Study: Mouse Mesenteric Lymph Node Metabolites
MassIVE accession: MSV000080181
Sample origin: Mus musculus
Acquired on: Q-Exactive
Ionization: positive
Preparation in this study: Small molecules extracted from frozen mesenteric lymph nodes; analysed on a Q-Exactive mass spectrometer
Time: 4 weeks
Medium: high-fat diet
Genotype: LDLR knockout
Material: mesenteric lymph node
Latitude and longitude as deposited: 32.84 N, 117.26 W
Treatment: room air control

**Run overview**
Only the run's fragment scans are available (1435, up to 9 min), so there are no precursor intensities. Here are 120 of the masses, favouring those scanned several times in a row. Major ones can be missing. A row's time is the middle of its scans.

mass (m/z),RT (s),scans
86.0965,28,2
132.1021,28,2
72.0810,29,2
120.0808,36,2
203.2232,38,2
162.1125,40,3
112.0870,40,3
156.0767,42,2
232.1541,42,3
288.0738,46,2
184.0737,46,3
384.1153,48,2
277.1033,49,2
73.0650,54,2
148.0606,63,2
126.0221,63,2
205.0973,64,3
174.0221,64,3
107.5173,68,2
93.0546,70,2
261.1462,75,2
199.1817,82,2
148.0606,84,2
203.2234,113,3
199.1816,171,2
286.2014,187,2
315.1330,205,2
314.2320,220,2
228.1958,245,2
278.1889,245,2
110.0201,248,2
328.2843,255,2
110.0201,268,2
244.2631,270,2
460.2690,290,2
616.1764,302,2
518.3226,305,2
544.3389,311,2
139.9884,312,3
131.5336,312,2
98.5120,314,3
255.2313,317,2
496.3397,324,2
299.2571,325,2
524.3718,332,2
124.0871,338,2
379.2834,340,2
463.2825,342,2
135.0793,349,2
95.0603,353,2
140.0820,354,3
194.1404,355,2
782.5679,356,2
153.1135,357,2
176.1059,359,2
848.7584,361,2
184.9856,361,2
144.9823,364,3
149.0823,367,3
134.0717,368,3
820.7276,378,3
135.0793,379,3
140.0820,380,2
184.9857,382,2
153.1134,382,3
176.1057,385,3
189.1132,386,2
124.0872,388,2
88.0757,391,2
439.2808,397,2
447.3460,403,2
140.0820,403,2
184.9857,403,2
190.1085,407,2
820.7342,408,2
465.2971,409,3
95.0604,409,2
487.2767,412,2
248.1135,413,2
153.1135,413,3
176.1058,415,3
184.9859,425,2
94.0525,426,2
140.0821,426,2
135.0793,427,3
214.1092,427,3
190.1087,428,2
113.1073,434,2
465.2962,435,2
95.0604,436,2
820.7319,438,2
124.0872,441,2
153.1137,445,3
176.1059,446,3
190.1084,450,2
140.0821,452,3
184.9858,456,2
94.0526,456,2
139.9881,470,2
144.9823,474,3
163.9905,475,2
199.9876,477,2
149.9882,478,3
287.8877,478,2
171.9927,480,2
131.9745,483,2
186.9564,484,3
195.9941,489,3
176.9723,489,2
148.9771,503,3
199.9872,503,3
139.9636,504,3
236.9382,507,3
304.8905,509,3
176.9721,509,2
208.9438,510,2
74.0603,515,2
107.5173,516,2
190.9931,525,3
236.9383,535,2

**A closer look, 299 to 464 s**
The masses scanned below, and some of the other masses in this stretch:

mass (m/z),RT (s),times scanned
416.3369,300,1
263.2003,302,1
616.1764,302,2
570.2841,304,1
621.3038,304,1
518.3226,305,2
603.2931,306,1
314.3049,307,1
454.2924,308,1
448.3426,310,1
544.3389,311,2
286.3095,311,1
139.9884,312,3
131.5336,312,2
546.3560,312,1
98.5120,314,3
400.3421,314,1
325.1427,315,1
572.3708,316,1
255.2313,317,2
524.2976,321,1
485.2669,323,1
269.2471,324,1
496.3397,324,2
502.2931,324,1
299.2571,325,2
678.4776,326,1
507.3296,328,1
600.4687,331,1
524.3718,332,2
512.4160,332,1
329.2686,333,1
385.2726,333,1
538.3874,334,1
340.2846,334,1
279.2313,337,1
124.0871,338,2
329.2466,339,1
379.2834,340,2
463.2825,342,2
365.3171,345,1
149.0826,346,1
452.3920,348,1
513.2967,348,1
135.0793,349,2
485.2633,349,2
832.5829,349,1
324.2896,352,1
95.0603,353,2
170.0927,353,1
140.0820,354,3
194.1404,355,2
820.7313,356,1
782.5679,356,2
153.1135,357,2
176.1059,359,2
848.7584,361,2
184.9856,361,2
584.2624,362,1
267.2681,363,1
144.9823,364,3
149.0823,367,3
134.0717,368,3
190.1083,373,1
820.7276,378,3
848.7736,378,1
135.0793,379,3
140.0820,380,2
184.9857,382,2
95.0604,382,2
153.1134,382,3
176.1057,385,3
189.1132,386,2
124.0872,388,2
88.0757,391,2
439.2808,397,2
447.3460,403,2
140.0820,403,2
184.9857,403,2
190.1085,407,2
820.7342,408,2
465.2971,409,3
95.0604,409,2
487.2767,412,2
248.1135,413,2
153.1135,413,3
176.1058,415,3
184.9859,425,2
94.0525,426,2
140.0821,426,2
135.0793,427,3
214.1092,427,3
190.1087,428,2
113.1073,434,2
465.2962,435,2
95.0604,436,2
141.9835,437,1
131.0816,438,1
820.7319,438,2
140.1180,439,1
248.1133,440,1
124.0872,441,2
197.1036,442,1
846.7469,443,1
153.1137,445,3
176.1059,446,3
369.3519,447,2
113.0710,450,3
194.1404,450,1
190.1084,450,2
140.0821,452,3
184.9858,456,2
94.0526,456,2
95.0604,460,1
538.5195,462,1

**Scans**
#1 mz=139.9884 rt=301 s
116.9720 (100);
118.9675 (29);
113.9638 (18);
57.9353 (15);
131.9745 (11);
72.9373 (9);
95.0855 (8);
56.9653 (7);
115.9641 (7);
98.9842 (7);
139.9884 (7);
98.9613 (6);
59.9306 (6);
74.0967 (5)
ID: Reads as inorganic or metal-containing ion. (p = 0.80)

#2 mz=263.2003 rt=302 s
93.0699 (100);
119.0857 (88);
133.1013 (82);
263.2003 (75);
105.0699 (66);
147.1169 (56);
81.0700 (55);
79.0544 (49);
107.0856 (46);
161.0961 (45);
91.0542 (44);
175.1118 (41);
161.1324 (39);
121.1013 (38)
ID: Tentatively the lipid FA 17:3;O (C17H28O3, [M+H-H2O]+). (p = 0.69).
Fragment ions:
79.0544 = C6H7+
81.0700 = C6H9+
91.0542 = C7H7+
93.0699 = C7H9+
105.0699 = C8H9+
107.0856 = C8H11+
119.0857 = C9H11+
121.1013 = C9H13+
133.1013 = C10H13+
147.1169 = C11H15+
161.0961 = C11H13O+
161.1324 = C12H17+
175.1118 = C12H15O+ loss of C5H12O
263.2003 = precursor

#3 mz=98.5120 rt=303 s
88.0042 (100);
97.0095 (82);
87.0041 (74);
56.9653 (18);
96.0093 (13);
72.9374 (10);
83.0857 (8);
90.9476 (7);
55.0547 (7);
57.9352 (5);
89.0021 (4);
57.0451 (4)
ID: No confident formula. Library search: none.

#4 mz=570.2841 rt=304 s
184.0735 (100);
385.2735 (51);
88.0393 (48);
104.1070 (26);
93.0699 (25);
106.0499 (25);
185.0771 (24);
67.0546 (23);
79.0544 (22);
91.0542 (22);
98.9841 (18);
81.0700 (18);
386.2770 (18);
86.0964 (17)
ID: Tentatively the lipid LPS 22:6 (C28H44NO9P, [M+H]+). (p = 0.59).
Fragment ions:
67.0546 = C5H7+
79.0544 = C6H7+
81.0700 = C6H9+
86.0964 = C5H12N+
88.0393 = C3H6NO2+
91.0542 = C7H7+
93.0699 = C7H9+
98.9841 = H4O4P+
104.1070 = C5H14NO+
106.0499 = C3H8NO3+
184.0735 = C5H15NO4P+

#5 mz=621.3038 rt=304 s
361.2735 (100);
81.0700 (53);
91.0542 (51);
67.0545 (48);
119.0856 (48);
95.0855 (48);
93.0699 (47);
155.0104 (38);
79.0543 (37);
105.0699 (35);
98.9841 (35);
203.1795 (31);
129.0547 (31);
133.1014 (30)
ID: Tentatively the lipid LPI 20:4 (C29H49O12P, [M+H]+). (p = 0.54).
Fragment ions:
67.0545 = C5H7+
79.0543 = C6H7+
81.0700 = C6H9+
91.0542 = C7H7+
93.0699 = C7H9+
95.0855 = C7H11+
98.9841 = H4O4P+
105.0699 = C8H9+
119.0856 = C9H11+
129.0547 = C6H9O3+
133.1014 = C10H13+
155.0104 = C3H8O5P+
203.1795 = C15H23+
361.2735 = C23H37O3+

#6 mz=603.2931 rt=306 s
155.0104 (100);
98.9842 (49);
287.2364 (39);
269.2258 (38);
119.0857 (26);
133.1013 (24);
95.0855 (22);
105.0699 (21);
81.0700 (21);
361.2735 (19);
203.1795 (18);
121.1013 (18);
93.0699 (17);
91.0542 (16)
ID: Comes out with scan 5, and together they fit one molecule, C29H49O12P, as [M+H]+ there and [M+H-H2O]+ here. That would make the ion C29H48O11P+.
Fragment ions:
81.0700 = C6H9+
91.0542 = C7H7+
93.0699 = C7H9+
95.0855 = C7H11+
98.9842 = H4O4P+
105.0699 = C8H9+
119.0857 = C9H11+
121.1013 = C9H13+
133.1013 = C10H13+
155.0104 = C3H8O5P+
203.1795 = C15H23+
269.2258 = C20H29+
287.2364 = C20H31O+
361.2735 = C23H37O3+

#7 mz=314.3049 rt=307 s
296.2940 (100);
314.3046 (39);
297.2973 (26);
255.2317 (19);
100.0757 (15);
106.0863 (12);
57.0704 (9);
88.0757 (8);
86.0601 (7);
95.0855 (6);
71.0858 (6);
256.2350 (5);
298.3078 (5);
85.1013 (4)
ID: Ion formula C19H40NO2+; adduct and structure open. This scan alone may not settle the call. (p = 0.94).
Fragment ions:
57.0704 = C4H9+
71.0858 = C5H11+
86.0601 = C4H8NO+
88.0757 = C4H10NO+
95.0855 = C7H11+
100.0757 = C5H10NO+
106.0863 = C4H12NO2+
255.2317 = C16H31O2+ loss of C3H9N
296.2940 = C19H38NO+ loss of H2O
314.3046 = precursor

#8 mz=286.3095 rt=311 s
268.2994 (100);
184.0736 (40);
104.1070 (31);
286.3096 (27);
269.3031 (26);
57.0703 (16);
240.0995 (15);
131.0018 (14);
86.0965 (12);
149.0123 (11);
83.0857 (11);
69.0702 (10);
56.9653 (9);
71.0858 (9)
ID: Mass differences fit H2O to 268.2994. Low-mass fragments fit 104.1070 C5H14NO+, 86.0965 C5H12N+, 83.0857 C6H11+, 71.0858 C5H11+, 69.0702 C5H9+, 57.0703 C4H9+. No confident formula. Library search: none.

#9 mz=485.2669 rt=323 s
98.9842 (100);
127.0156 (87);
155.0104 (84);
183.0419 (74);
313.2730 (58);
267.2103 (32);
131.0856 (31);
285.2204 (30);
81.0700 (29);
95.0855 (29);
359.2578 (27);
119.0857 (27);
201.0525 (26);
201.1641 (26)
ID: [M+H]+ of C25H41O7P; a weak lead is CCC=CCC=CCC=CCC=CCC=CCCCC(=O)OCC(O)COP(=O)(O)OCC or something close to it. (p = 0.56).
Fragment ions:
81.0700 = C6H9+
95.0855 = C7H11+
98.9842 = H4O4P+
119.0857 = C9H11+
127.0156 = C2H8O4P+
131.0856 = C10H11+
155.0104 = C3H8O5P+
183.0419 = C5H12O5P+
201.0525 = C5H14O6P+
201.1641 = C15H21+
285.2204 = C20H29O+
313.2730 = C19H37O3+
359.2578 = C23H35O3+

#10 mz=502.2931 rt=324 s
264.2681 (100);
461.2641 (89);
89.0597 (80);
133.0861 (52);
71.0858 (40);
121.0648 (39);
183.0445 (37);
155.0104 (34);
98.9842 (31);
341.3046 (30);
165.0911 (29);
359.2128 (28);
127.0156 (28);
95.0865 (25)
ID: Comes out with scan 9, and together they fit one molecule, C25H41O7P, as [M+H]+ there and [M+NH4]+ here. Without that clue: Low-mass fragments fit 95.0865 C7H11+, 89.0597 C4H9O2+, 71.0858 C5H11+. Tentative formulas, best first: C25H45NO7P+ 0.40. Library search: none.

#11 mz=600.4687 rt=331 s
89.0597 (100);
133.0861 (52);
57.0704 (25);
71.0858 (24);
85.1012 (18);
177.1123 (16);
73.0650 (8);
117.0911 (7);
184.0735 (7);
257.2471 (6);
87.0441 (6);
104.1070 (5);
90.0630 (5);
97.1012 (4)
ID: Ion formula C30H66NO10+; adduct and structure open. (p = 1.00).
Fragment ions:
57.0704 = C4H9+
71.0858 = C5H11+
73.0650 = C4H9O+
85.1012 = C6H13+
87.0441 = C4H7O2+
89.0597 = C4H9O2+
97.1012 = C7H13+
117.0911 = C6H13O2+
133.0861 = C6H13O3+
177.1123 = C8H17O4+
257.2471 = C16H33O2+

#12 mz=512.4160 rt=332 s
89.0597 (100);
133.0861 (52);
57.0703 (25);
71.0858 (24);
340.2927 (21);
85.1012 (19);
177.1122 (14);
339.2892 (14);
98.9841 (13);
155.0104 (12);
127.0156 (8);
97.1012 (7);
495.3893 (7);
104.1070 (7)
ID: Ion formula C26H58NO8+; adduct and structure open. (p = 1.00). Likely class: Organooxygen compounds.
Fragment ions:
57.0703 = C4H9+
71.0858 = C5H11+
85.1012 = C6H13+
89.0597 = C4H9O2+
97.1012 = C7H13+
133.0861 = C6H13O3+
177.1122 = C8H17O4+
495.3893 = C26H55O8+ loss of NH3

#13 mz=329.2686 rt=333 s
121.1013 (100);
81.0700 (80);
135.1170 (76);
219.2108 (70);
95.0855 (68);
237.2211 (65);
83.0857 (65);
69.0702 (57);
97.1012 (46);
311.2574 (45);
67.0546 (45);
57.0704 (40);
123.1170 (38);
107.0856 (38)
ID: C19H37O4+; most likely C19H36O4 as [M+H]+. No structure assigned. (p = 0.97).
Fragment ions:
57.0704 = C4H9+
67.0546 = C5H7+
69.0702 = C5H9+
81.0700 = C6H9+
83.0857 = C6H11+
95.0855 = C7H11+
97.1012 = C7H13+
107.0856 = C8H11+
121.1013 = C9H13+
123.1170 = C9H15+
135.1170 = C10H15+
219.2108 = C16H27+
237.2211 = C16H29O+ loss of C3H8O3
311.2574 = C19H35O3+ loss of H2O

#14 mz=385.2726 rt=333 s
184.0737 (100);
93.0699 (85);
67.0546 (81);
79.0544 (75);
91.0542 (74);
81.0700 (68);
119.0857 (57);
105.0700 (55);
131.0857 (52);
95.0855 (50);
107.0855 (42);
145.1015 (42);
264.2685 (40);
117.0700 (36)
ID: Low-mass fragments fit 145.1015 C11H13+, 131.0857 C10H11+, 119.0857 C9H11+, 117.0700 C9H9+, 107.0855 C8H11+, 105.0700 C8H9+, 95.0855 C7H11+, 93.0699 C7H9+, 91.0542 C7H7+, 81.0700 C6H9+, 79.0544 C6H7+, 67.0546 C5H7+. No confident formula. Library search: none.

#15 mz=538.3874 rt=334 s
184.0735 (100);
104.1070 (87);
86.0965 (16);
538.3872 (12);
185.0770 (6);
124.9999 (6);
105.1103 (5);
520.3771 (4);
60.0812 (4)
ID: lysophosphatidylcholine; LPC 19:0; C27H56NO7P; [M+H]+. The spectrum gives chain length, not branching or attachment site.
Fragment ions:
60.0812 = C3H10N+
86.0965 = C5H12N+
104.1070 = C5H14NO+
124.9999 = C2H6O4P+
184.0735 = C5H15NO4P+
520.3771 = C27H55NO6P+ loss of H2O
538.3872 = precursor

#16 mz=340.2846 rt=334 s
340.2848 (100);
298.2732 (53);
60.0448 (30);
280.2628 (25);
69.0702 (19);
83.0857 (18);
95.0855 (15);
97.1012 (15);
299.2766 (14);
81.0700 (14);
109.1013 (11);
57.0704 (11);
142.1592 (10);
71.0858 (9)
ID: C20H38NO3+; most likely C20H37NO3 as [M+H]+. No structure assigned. (p = 0.80).
Fragment ions:
57.0704 = C4H9+
60.0448 = C2H6NO+
69.0702 = C5H9+
71.0858 = C5H11+
81.0700 = C6H9+
83.0857 = C6H11+
95.0855 = C7H11+
97.1012 = C7H13+
109.1013 = C8H13+
142.1592 = C9H20N+
280.2628 = C18H34NO+ loss of C2H4O2
298.2732 = C18H36NO2+ loss of C2H2O
340.2848 = precursor

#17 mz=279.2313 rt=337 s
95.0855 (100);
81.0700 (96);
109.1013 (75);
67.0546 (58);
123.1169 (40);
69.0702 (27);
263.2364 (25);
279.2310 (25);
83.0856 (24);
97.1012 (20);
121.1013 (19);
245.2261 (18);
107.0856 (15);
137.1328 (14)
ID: Ion formula C18H31O2+; adduct and structure open. (p = 1.00).
Fragment ions:
67.0546 = C5H7+
69.0702 = C5H9+
81.0700 = C6H9+
83.0856 = C6H11+
95.0855 = C7H11+
97.1012 = C7H13+
107.0856 = C8H11+
109.1013 = C8H13+
121.1013 = C9H13+
123.1169 = C9H15+
137.1328 = C10H17+
279.2310 = precursor

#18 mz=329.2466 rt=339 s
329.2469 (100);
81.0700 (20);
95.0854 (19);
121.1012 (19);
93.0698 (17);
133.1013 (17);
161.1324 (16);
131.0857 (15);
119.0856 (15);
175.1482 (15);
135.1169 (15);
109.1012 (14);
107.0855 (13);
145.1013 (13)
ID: Ion formula C22H33O2+; adduct and structure open. (p = 1.00).
Fragment ions:
81.0700 = C6H9+
93.0698 = C7H9+
95.0854 = C7H11+
107.0855 = C8H11+
109.1012 = C8H13+
119.0856 = C9H11+
121.1012 = C9H13+
131.0857 = C10H11+
133.1013 = C10H13+
135.1169 = C10H15+
145.1013 = C11H13+
161.1324 = C12H17+
175.1482 = C13H19+
329.2469 = precursor

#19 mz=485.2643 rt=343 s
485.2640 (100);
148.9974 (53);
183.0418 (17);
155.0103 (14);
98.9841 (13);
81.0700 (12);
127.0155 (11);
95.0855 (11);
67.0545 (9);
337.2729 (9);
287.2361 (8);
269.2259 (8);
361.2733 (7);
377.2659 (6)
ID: C23H43NaO7P+; most likely C23H43O7P as [M+Na]+. No structure assigned. (p = 0.93). Likely class: Glycerophospholipids.
Ranked candidates for C23H43O7P [M+Na]+:
0.47 CCCCCC=CCC=CCCCCCCCC(=O)OCC(O)COP(=O)(O)OCC
0.04 CCCCCC=CCC=CCCCCCCCC(=O)OC(CO)COP(=O)(O)OCC (in silico)
0.49 none of these
Fragment ions:
67.0545 = C5H7+
81.0700 = C6H9+
95.0855 = C7H11+
148.9974 = C2H7NaO4P+
361.2733 = C21H38NaO3+
377.2659 = C21H38NaO4+
485.2640 = precursor

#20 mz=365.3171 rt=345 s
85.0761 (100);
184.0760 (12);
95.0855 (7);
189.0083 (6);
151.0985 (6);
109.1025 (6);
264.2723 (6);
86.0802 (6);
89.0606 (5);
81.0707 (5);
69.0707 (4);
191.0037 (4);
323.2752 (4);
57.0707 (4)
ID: Tentative composition C22H41N2O2+. (p = 0.53).
Fragment ions:
57.0707 = C4H9+
69.0707 = C5H9+
81.0707 = C6H9+
85.0761 = C4H9N2+
95.0855 = C7H11+

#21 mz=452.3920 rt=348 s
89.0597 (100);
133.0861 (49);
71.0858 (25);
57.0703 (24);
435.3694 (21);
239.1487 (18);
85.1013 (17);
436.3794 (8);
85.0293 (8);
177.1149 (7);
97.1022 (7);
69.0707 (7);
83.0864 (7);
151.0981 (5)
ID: [M+NH4]+ of C24H50O6; a weak lead is CCCCCCCCCCCCCCOCCOCCOCCOCCOCCO or something close to it. (p = 0.65). Likely class: Organooxygen compounds.
Fragment ions:
57.0703 = C4H9+
69.0707 = C5H9+
71.0858 = C5H11+
83.0864 = C6H11+
85.0293 = C4H5O2+
85.1013 = C6H13+
97.1022 = C7H13+
239.1487 = C10H23O6+
435.3694 = C24H51O6+ loss of NH3

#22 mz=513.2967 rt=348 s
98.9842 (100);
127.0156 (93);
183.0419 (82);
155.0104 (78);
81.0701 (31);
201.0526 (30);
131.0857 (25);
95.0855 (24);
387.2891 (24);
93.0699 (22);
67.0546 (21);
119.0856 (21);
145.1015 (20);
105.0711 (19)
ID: Low-mass fragments fit 145.1015 C11H13+, 131.0857 C10H11+, 119.0856 C9H11+, 105.0711 C8H9+, 95.0855 C7H11+, 93.0699 C7H9+, 81.0701 C6H9+, 67.0546 C5H7+. Tentative formulas, best first: C27H46O7P+ 0.41. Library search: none.

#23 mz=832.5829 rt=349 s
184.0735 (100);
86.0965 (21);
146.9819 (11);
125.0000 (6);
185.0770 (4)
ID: C48H83NO8P+; most likely C48H82NO8P as [M+H]+. No structure assigned. (p = 0.99).
Fragment ions:
86.0965 = C5H12N+
125.0000 = C2H6O4P+
184.0735 = C5H15NO4P+

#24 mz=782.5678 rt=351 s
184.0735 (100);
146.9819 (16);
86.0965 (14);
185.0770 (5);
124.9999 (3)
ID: Ion formula C42H82NNaO8P+; adduct and structure open. (p = 0.95).
Fragment ions:
86.0965 = C5H12N+
146.9819 = C2H5NaO4P+

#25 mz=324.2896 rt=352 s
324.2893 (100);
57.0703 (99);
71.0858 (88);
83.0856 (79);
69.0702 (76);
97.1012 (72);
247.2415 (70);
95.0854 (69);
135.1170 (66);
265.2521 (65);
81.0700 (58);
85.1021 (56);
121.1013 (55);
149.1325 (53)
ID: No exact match. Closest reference: FA 18:1 amide ([M+H]+ 282.2791), shifted by +42.0106 (+C2H2O). (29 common, 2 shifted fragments) That gives C20H37NO2 ([M+H]+). Probably an acetyl group added; the site is not known. The formula is firmer than the structure.
Fragment ions:
57.0703 = C4H9+
69.0702 = C5H9+
71.0858 = C5H11+
81.0700 = C6H9+
83.0856 = C6H11+
85.1021 = C6H13+
95.0854 = C7H11+
97.1012 = C7H13+
121.1013 = C9H13+
135.1170 = C10H15+
149.1325 = C11H17+
247.2415 = C18H31+ loss of C2H7NO2
265.2521 = C18H33O+ loss of C2H5NO
324.2893 = precursor

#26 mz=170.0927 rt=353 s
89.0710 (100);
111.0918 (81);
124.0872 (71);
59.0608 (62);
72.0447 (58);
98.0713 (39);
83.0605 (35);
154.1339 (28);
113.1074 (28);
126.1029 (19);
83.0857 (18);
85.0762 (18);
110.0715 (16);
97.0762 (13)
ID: Ion formula C7H12N3O2+; adduct and structure open. Another ion of the same compound would help confirm this. (p = 0.97).
Fragment ions:
59.0608 = C2H7N2+
72.0447 = C3H6NO+ loss of C4H6N2O
83.0605 = C4H7N2+ loss of C3H5NO2
83.0857 = C6H11+ loss of CHN3O2
85.0762 = C4H9N2+ loss of C3H3NO2
89.0710 = C3H9N2O+ loss of C4H3NO
97.0762 = C5H9N2+ loss of C2H3NO2
98.0713 = C4H8N3+ loss of C3H4O2
110.0715 = C5H8N3+ loss of C2H4O2
111.0918 = C6H11N2+ loss of CHNO2
124.0872 = C6H10N3+ loss of CH2O2
126.1029 = C6H12N3+ loss of CO2

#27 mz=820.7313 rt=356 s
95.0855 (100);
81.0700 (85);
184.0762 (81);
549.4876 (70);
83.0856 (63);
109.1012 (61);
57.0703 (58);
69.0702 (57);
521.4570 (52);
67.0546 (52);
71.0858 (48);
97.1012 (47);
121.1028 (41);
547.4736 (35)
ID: The ion is best explained as C51H98NO6+.
Fragment ions:
57.0703 = C4H9+
67.0546 = C5H7+
69.0702 = C5H9+
71.0858 = C5H11+
81.0700 = C6H9+
83.0856 = C6H11+
95.0855 = C7H11+
97.1012 = C7H13+
109.1012 = C8H13+
184.0762 = C12H10NO+
521.4570 = C33H61O4+
547.4736 = C35H63O4+
549.4876 = C35H65O4+

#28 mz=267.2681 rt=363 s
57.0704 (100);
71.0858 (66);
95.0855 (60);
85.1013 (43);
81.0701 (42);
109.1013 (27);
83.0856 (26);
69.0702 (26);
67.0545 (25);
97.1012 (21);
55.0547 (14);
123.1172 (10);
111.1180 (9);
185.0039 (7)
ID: Ion formula C18H35O+; adduct and structure open. (p = 1.00).
Fragment ions:
55.0547 = C4H7+
57.0704 = C4H9+
67.0545 = C5H7+
69.0702 = C5H9+
71.0858 = C5H11+
81.0701 = C6H9+
83.0856 = C6H11+
85.1013 = C6H13+
95.0855 = C7H11+
97.1012 = C7H13+
109.1013 = C8H13+
111.1180 = C8H15+
123.1172 = C9H15+

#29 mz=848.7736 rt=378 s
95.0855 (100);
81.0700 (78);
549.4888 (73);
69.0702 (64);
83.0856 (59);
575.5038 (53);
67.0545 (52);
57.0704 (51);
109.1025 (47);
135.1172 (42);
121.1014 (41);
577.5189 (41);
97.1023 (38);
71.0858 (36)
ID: Level 3: TG 50:2 | C53H98O6 | [M+NH4]+. Sum composition; the individual chains are not resolved.
Fragment ions:
57.0704 = C4H9+
67.0545 = C5H7+
69.0702 = C5H9+
71.0858 = C5H11+
81.0700 = C6H9+
83.0856 = C6H11+
95.0855 = C7H11+
97.1023 = C7H13+
109.1025 = C8H13+
121.1014 = C9H13+
135.1172 = C10H15+
549.4888 = C35H65O4+
575.5038 = C37H67O4+
577.5189 = C37H69O4+

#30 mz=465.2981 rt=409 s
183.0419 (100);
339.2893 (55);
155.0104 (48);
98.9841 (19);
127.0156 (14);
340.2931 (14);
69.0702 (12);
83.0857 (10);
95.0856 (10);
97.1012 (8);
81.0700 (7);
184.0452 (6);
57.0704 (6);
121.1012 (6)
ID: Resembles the [M+H]+ spectrum of LPA 18:1 (m/z 437.2663); the precursor differs by +C2H4. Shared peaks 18, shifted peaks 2. Formula C23H45O7P, [M+H]+. The formula is firmer than the structure.
Fragment ions:
81.0700 = C6H9+
83.0857 = C6H11+
95.0856 = C7H11+
97.1012 = C7H13+
98.9841 = H4O4P+
121.1012 = C9H13+
127.0156 = C2H8O4P+
155.0104 = C3H8O5P+
183.0419 = C5H12O5P+
339.2893 = C21H39O3+

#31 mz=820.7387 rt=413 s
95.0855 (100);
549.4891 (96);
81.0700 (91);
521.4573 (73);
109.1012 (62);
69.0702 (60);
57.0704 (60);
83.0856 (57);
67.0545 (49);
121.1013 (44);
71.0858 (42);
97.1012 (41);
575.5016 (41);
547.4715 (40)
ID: triacylglycerol; TG 48:2; C51H94O6; [M+NH4]+. Only the total of carbons and double bonds is known.
Fragment ions:
57.0704 = C4H9+
67.0545 = C5H7+
69.0702 = C5H9+
71.0858 = C5H11+
81.0700 = C6H9+
83.0856 = C6H11+
95.0855 = C7H11+
97.1012 = C7H13+
109.1012 = C8H13+
121.1013 = C9H13+
521.4573 = C33H61O4+
547.4715 = C35H63O4+
549.4891 = C35H65O4+
575.5016 = C37H67O4+

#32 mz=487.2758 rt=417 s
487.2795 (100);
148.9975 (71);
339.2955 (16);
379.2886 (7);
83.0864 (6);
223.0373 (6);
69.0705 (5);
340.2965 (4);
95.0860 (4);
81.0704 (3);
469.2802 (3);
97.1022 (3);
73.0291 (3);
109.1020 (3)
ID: Elutes with scan 30, and together they fit one molecule, C23H45O7P, as [M+H]+ there and [M+Na]+ here. That would make the ion C23H45NaO7P+.
Ranked candidates for C23H45O7P [M+Na]+:
0.44 CCCCCCCCC=CCCCCCCCC(=O)OCC(O)COP(=O)(O)OCC
0.12 CCCCCCCCC=CCCCCCCCC(=O)OCC(O)COP(=O)(OC)OC
0.03 CCCCCCCCC=CCCCCCCCC(=O)OC(CO)COP(=O)(O)OCC (in silico)
0.41 none of these
Fragment ions:
69.0705 = C5H9+
81.0704 = C6H9+
83.0864 = C6H11+
95.0860 = C7H11+
97.1022 = C7H13+
148.9975 = C2H7NaO4P+
487.2795 = precursor

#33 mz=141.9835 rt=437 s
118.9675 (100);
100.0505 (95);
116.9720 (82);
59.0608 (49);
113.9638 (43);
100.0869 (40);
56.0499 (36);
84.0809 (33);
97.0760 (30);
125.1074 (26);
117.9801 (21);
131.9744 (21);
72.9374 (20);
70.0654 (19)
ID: No confident formula. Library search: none.

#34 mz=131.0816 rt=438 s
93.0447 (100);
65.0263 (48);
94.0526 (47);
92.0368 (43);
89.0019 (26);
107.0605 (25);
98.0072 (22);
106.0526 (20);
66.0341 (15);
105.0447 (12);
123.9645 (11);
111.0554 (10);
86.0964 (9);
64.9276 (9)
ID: Tentative composition C5H11N2O2+.

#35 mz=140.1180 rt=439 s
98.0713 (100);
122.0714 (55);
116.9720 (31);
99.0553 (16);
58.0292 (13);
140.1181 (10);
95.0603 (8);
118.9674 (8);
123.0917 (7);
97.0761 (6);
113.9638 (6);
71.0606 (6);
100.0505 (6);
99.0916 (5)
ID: C7H14N3+; most likely C7H13N3 as [M+H]+. No structure assigned.

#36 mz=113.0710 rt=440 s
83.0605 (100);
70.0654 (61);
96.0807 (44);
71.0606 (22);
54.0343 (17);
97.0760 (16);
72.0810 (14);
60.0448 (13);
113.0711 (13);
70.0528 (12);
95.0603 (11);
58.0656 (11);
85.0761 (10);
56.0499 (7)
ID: C5H9N2O+; most likely C5H8N2O as [M+H]+. No structure assigned. (p = 0.78).
Fragment ions:
54.0343 = C3H4N+ loss of C2H5NO
56.0499 = C3H6N+ loss of C2H3NO
58.0656 = C3H8N+ loss of C2HNO
60.0448 = C2H6NO+ loss of C3H3N
70.0654 = C4H8N+ loss of HNCO
71.0606 = C3H7N2+ loss of C2H2O
83.0605 = C4H7N2+ loss of CH2O
85.0761 = C4H9N2+ loss of CO
95.0603 = C5H7N2+ loss of H2O
113.0711 = precursor

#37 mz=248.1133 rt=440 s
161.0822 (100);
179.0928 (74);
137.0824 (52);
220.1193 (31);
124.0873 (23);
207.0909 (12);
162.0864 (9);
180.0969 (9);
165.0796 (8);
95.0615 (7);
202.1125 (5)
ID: Tentative composition C11H14N5O2+. (p = 0.61).
Fragment ions:
95.0615 = C5H7N2+
124.0873 = C6H10N3+
137.0824 = C6H9N4+
161.0822 = C8H9N4+ loss of C3H5NO2
179.0928 = C8H11N4O+ loss of C3H3NO
220.1193 = C10H14N5O+ loss of CO

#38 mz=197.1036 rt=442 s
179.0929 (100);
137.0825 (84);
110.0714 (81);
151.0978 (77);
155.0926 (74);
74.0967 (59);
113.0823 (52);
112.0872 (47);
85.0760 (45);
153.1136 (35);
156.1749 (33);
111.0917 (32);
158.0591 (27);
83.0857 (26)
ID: Tentative composition C8H13N4O2+. (p = 0.72).
Fragment ions:
83.0857 = C6H11+
85.0760 = C4H9N2+
110.0714 = C5H8N3+ loss of C3H5NO2
111.0917 = C6H11N2+ loss of C2H2N2O2
112.0872 = C5H10N3+ loss of C3H3NO2
113.0823 = C4H9N4+ loss of C4H4O2
137.0825 = C6H9N4+ loss of C2H4O2
151.0978 = C7H11N4+ loss of CH2O2
153.1136 = C7H13N4+ loss of CO2
155.0926 = C6H11N4O+ loss of C2H2O
179.0929 = C8H11N4O+ loss of H2O

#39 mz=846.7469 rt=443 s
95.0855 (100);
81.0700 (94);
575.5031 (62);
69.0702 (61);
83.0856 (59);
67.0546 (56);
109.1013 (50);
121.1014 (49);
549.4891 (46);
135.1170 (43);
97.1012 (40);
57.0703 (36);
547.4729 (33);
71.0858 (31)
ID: Tentative composition C53H100NO6+.
Fragment ions:
57.0703 = C4H9+
67.0546 = C5H7+
69.0702 = C5H9+
71.0858 = C5H11+
81.0700 = C6H9+
83.0856 = C6H11+
95.0855 = C7H11+
97.1012 = C7H13+
109.1013 = C8H13+
121.1014 = C9H13+
135.1170 = C10H15+
547.4729 = C35H63O4+
549.4891 = C35H65O4+
575.5031 = C37H67O4+

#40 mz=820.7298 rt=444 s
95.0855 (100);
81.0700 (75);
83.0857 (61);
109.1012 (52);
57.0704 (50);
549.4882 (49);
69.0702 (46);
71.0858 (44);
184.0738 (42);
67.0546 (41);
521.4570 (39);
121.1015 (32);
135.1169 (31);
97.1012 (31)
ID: Low-mass fragments fit 135.1169 C10H15+, 121.1015 C9H13+, 109.1012 C8H13+, 97.1012 C7H13+, 95.0855 C7H11+, 83.0857 C6H11+, 81.0700 C6H9+, 71.0858 C5H11+, 69.0702 C5H9+, 67.0546 C5H7+, 57.0704 C4H9+. No confident formula. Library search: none.

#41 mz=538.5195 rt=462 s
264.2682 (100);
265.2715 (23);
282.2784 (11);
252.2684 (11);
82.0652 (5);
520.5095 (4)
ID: Lipid: Cer 18:1;O2/16:0 (C34H67NO3, [M+H]+). Double-bond positions are not determined.
Fragment ions:
82.0652 = C5H8N+
252.2684 = C17H34N+
264.2682 = C18H34N+
282.2784 = C18H36NO+

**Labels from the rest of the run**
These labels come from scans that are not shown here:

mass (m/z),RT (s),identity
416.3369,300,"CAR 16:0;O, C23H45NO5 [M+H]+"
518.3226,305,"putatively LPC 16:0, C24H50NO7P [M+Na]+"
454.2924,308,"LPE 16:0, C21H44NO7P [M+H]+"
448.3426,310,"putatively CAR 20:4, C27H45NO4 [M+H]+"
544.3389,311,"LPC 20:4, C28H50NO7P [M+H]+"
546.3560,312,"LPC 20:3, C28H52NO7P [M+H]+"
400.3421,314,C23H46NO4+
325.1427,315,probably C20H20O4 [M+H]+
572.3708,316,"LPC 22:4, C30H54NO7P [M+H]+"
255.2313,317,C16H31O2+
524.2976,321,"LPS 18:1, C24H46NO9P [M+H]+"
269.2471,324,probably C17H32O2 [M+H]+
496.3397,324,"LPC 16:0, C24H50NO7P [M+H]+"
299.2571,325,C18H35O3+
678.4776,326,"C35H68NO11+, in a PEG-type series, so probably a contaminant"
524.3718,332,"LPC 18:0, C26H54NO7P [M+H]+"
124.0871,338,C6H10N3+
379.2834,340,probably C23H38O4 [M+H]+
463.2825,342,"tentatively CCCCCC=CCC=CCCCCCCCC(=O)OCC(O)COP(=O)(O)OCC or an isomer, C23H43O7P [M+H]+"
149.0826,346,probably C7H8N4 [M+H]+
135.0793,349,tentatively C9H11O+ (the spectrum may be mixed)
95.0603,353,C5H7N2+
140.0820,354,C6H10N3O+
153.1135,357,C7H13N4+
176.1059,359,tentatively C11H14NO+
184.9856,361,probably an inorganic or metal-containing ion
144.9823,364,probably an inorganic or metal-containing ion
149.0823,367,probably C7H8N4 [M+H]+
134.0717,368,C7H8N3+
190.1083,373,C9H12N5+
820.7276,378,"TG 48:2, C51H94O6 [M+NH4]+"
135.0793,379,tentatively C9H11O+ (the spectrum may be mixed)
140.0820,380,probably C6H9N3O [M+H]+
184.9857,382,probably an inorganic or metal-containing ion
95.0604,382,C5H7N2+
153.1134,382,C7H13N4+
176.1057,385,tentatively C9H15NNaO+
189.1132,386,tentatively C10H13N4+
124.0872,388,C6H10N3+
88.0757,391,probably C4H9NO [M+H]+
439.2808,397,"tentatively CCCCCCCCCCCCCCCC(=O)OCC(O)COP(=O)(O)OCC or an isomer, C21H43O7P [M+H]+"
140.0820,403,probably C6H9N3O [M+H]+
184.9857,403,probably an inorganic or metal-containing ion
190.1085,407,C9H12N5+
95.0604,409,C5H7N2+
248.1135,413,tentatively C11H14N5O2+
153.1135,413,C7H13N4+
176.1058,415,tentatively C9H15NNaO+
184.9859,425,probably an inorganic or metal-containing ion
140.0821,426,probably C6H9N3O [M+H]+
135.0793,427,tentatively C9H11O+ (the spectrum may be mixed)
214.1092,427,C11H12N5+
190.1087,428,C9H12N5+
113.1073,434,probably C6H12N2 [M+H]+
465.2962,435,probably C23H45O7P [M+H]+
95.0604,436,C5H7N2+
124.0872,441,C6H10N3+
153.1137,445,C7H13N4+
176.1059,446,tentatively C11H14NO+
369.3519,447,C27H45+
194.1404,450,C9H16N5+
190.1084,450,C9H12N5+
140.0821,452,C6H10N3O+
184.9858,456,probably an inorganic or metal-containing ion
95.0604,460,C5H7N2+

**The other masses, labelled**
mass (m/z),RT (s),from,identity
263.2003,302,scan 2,"tentatively FA 17:3;O, C17H28O3 [M+H-H2O]+"
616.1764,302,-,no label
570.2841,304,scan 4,"tentatively LPS 22:6, C28H44NO9P [M+H]+"
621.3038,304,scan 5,"tentatively LPI 20:4, C29H49O12P [M+H]+"
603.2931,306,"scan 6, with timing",probably [M+H-H2O]+ of the molecule that gives 621.3038 (tentatively LPI 20:4)
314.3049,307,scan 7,probably C19H40NO2+
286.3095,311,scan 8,no label
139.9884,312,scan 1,probably an inorganic or metal-containing ion
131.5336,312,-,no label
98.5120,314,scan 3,no label
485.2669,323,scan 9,"tentatively CCC=CCC=CCC=CCC=CCC=CCCCC(=O)OCC(O)COP(=O)(O)OCC or an isomer, C25H41O7P [M+H]+"
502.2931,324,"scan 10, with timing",probably [M+NH4]+ of the molecule that gives 485.2669 (C25H41O7P)
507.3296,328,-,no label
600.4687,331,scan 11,"C30H66NO10+, in a PEG-type series, so probably a contaminant"
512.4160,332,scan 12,"C26H58NO8+, in a PEG-type series, so probably a contaminant"
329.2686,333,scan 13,probably C19H36O4 [M+H]+
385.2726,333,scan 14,no label
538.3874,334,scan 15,"LPC 19:0, C27H56NO7P [M+H]+"
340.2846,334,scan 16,probably C20H37NO3 [M+H]+
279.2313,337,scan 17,C18H31O2+
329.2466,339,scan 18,C22H33O2+
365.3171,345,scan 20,tentatively C22H41N2O2+
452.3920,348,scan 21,"tentatively CCCCCCCCCCCCCCOCCOCCOCCOCCOCCO or an isomer, C24H50O6 [M+NH4]+, usually a lab contaminant"
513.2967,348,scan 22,no label
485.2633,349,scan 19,probably C23H43O7P [M+Na]+
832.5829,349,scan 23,probably C48H82NO8P [M+H]+
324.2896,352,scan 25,probably C20H37NO2 [M+H]+
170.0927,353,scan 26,probably C7H12N3O2+
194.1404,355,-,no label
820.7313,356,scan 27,C51H98NO6+
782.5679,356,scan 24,C42H82NNaO8P+
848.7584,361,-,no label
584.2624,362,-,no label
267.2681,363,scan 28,C18H35O+
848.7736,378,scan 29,"TG 50:2, C53H98O6 [M+NH4]+"
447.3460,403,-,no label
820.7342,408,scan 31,"TG 48:2, C51H94O6 [M+NH4]+"
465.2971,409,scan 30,probably C23H45O7P [M+H]+
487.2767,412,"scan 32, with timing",probably [M+Na]+ of the molecule that gives 465.2971 (C23H45O7P)
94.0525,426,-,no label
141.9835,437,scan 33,no label
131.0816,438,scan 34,tentatively C5H11N2O2+
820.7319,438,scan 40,no label
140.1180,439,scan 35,probably C7H13N3 [M+H]+
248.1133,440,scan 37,tentatively C11H14N5O2+
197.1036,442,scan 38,tentatively C8H13N4O2+
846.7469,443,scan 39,tentatively C53H100NO6+
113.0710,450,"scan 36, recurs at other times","probably C5H8N2O [M+H]+ (perhaps background, or a peak's tail)"
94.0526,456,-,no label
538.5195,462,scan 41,"Cer 18:1;O2/16:0, C34H67NO3 [M+H]+"

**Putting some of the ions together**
- At 304 s, 2 masses probably come from one molecule, tentatively LPI 20:4 (C29H49O12P): 621.3038 [M+H]+ and 603.2931 [M+H-H2O]+.
- At 323 s, 2 masses probably come from one molecule, tentatively CCC=CCC=CCC=CCC=CCC=CCCCC(=O)OCC(O)COP(=O)(O)OCC or an isomer (C25H41O7P): 485.2669 [M+H]+ and 502.2931 [M+NH4]+.
- At 409 s, 2 masses probably come from one molecule, C23H45O7P: 465.2971 [M+H]+ and 487.2767 [M+Na]+.